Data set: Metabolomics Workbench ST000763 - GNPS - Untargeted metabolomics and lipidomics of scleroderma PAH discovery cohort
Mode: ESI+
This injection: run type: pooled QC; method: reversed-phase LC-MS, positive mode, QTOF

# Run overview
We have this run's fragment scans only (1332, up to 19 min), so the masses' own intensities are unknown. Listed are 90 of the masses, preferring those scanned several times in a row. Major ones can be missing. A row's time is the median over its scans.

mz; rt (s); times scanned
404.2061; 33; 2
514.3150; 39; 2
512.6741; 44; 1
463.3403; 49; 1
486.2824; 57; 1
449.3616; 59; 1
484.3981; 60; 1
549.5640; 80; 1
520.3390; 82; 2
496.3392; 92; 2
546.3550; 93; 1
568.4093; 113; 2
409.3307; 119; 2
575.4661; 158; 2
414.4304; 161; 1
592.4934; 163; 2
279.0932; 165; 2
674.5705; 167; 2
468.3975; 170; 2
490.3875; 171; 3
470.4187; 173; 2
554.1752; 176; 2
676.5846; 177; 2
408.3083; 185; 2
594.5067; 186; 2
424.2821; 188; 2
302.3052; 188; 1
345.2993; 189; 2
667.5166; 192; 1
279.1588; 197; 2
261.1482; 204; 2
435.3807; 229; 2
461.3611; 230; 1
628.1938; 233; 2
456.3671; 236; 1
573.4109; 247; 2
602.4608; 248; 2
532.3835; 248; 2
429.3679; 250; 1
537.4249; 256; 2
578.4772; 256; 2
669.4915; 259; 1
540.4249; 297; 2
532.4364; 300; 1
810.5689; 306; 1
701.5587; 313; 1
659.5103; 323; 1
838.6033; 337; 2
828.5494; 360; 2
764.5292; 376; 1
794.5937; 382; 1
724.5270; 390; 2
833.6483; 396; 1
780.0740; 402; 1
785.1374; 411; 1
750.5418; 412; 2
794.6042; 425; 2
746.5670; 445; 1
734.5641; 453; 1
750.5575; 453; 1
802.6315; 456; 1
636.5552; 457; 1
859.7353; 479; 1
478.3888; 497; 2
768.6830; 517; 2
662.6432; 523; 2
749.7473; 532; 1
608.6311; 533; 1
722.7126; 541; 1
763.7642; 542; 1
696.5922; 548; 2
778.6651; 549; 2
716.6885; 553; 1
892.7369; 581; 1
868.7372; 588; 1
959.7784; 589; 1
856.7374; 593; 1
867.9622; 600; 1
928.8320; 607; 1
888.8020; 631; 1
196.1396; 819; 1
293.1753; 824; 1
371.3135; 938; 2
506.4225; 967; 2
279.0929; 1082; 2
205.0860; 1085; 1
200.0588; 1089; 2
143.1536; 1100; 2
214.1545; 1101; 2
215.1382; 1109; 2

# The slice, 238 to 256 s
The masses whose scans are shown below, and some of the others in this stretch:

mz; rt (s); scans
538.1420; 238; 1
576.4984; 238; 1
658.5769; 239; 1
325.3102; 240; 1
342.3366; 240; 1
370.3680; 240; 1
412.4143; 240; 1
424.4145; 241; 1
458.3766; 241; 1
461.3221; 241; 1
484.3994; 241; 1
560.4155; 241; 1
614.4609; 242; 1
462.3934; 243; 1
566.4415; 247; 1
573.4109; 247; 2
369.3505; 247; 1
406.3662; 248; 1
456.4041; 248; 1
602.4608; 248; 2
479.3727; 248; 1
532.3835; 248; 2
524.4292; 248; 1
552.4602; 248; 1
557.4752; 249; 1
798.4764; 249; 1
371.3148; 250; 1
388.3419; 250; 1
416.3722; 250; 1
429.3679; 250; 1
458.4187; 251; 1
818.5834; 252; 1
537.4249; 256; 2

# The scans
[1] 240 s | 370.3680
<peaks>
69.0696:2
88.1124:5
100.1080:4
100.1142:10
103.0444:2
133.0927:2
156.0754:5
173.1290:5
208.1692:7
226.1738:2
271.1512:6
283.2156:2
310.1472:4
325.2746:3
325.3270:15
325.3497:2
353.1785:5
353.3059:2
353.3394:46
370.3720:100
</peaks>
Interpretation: By mass alone: 88.1124 C5H14N+, 69.0696 C5H9+.

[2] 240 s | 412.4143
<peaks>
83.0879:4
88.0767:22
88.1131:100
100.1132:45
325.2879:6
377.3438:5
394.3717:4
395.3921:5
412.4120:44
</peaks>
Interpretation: Ion C26H54NO2+, likely [M+H]+ of C26H53NO2; structure open.
Peaks:
- 88.0767: C4H10NO+
- 88.1131: C5H14N+
- 100.1132: C6H14N+
- 412.4120: precursor
Possible structures for C26H53NO2 [M+H]+ (probability):
- 18% CCCCCCCCCCCCCCCCCCCC(=O)NCCCCCCO (in silico)
- 11% N-(1-hydroxyhexan-2-yl)icosanamide, CCCCCCCCCCCCCCCCCCCC(=O)NC(CO)CCCC
- 71% something else

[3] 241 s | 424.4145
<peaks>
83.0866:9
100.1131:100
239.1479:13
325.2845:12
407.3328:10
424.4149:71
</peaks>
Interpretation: Ion formula probably C27H54NO2+.
Peaks:
- 83.0866: C6H11+
- 100.1131: C6H14N+
- 424.4149: precursor

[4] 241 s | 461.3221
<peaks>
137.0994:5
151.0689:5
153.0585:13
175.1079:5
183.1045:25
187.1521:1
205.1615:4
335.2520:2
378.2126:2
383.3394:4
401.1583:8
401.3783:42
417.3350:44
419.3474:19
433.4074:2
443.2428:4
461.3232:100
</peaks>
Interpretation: Ion formula probably C26H46NaO5+. This ion alone may not settle the call.

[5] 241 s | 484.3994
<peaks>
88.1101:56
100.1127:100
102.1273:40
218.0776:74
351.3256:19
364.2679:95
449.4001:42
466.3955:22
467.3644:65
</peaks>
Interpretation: By mass alone: 102.1273 C6H16N+, 100.1127 C6H14N+.

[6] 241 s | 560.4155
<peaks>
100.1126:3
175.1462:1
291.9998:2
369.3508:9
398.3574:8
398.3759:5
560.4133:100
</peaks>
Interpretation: By mass alone: 100.1126 C6H14N+. Formula candidates: C30H58NO8+ 0.48.

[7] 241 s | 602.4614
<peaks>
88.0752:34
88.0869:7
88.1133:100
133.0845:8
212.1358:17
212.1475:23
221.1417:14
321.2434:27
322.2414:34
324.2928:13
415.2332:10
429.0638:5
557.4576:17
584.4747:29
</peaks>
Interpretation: By mass alone: 88.0869 C3H10N3+, 88.0752 C4H10NO+.

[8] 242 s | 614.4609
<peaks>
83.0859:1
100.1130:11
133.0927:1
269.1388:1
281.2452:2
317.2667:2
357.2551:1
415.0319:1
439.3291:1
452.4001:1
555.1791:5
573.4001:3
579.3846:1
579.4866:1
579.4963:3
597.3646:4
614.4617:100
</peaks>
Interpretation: By mass alone: 100.1130 C6H14N+, 83.0859 C6H11+.

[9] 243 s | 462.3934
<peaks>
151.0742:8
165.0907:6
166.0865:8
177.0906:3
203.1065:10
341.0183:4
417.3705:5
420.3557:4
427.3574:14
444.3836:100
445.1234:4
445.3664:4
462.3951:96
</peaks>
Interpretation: Ion formula probably C29H52NO3+.
Peaks:
- 165.0907: C10H13O2+
- 166.0865: C9H12NO2+
- 203.1065: C13H15O2+
- 427.3574: C29H47O2+
- 444.3836: C29H50NO2+
- 445.3664: C29H49O3+
- 462.3951: precursor

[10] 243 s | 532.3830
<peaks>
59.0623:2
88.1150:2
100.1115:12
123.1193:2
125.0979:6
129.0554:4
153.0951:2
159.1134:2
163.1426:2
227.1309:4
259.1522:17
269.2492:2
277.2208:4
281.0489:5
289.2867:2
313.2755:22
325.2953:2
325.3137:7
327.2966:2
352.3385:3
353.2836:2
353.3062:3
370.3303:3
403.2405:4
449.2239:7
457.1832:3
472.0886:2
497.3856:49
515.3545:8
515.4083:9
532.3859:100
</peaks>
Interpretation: By mass alone: 129.0554 C6H9O3+, 100.1115 C6H14N+.

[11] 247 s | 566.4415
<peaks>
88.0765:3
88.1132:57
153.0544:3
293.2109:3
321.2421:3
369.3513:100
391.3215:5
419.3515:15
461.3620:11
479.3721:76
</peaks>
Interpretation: Ion formula C33H60NO6+; adduct and structure open. Class: Steroids and steroid derivatives.
Peaks:
- 369.3513: C27H45+
- 391.3215: C25H43O3+
- 419.3515: C27H47O3+
- 461.3620: C29H49O4+
- 479.3721: C29H51O5+

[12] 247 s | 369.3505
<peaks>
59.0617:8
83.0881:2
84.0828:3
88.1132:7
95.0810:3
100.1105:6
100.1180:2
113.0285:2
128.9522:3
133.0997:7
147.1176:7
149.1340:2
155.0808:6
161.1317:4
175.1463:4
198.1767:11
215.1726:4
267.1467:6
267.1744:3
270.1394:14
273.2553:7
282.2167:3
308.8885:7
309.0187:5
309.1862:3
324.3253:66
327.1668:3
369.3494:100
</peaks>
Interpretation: By mass alone: 147.1176 C11H15+, 88.1132 C5H14N+.

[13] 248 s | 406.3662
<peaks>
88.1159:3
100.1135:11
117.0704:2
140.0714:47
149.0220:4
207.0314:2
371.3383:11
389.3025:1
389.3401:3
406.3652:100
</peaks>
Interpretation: Formula candidates: C26H48NO2+ 0.74. Top candidate: [M+H]+ of C26H47NO2. Assuming C26H48NO2+: fragments: 389.3401 C26H45O2+, 140.0714 C7H10NO2+.

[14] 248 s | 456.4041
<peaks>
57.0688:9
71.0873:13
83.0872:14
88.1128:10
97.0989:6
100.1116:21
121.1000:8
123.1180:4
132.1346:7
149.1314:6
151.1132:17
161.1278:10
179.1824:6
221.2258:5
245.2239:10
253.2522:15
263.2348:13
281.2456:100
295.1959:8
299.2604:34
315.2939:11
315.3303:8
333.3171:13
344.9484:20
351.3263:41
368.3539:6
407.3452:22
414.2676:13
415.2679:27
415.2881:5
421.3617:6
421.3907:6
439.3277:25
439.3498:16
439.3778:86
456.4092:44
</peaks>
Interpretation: Ion formula probably C27H54NO4+.

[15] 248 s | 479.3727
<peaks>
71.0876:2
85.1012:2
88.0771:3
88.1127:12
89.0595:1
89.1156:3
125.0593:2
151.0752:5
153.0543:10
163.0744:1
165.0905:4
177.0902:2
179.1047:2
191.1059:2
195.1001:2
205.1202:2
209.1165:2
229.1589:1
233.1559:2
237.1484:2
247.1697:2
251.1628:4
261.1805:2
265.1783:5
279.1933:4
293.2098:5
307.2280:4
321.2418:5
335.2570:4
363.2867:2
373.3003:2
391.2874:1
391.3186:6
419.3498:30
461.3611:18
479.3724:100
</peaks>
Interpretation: Ion formula probably C29H51O5+. May be an in-source fragment.

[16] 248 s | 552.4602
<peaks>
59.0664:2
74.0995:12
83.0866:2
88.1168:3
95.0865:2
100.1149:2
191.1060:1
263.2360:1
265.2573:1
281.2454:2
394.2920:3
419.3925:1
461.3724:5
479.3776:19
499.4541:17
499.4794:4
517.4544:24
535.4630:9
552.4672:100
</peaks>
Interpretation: By mass alone: 95.0865 C7H11+, 83.0866 C6H11+.

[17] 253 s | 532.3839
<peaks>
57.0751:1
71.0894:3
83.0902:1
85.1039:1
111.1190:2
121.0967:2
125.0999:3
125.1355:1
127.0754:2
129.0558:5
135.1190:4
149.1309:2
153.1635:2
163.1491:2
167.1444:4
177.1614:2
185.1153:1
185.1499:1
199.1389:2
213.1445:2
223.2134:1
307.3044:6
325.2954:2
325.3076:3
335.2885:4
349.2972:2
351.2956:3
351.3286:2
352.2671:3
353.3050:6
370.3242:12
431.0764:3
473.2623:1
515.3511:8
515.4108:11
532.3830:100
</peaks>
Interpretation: By mass alone: 167.1444 C11H19O+, 163.1491 C12H19+, 153.1635 C11H21+, 129.0558 C6H9O3+, 121.0967 C4H13N2O2+.

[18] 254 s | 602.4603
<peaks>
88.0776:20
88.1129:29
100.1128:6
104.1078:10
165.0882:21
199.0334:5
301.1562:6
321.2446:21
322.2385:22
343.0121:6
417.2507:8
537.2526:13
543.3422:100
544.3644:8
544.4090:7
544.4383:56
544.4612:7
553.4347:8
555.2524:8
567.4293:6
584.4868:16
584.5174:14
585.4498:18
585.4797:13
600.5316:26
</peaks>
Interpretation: By mass alone: 104.1078 C5H14NO+, 100.1128 C6H14N+, 88.1129 C5H14N+.

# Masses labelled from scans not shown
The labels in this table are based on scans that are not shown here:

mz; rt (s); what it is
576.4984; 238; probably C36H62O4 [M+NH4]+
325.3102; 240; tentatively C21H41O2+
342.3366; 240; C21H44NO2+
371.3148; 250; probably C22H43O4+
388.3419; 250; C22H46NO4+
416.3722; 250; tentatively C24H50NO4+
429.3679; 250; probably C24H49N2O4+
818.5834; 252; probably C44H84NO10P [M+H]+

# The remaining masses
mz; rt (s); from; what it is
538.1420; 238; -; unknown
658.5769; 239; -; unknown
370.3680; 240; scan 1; unknown
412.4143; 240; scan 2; probably C26H53NO2 [M+H]+
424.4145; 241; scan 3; tentatively C27H54NO2+
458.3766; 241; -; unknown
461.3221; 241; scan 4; tentatively C26H46NaO5+
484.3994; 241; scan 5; unknown
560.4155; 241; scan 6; unknown
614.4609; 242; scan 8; unknown
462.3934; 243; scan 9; tentatively C29H52NO3+
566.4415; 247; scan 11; C33H60NO6+
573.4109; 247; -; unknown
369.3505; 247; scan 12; unknown
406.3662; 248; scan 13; unknown
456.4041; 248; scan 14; tentatively C27H54NO4+
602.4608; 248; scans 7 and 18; unknown
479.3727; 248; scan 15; tentatively C29H51O5+
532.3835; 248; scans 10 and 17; unknown
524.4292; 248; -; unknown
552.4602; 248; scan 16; unknown
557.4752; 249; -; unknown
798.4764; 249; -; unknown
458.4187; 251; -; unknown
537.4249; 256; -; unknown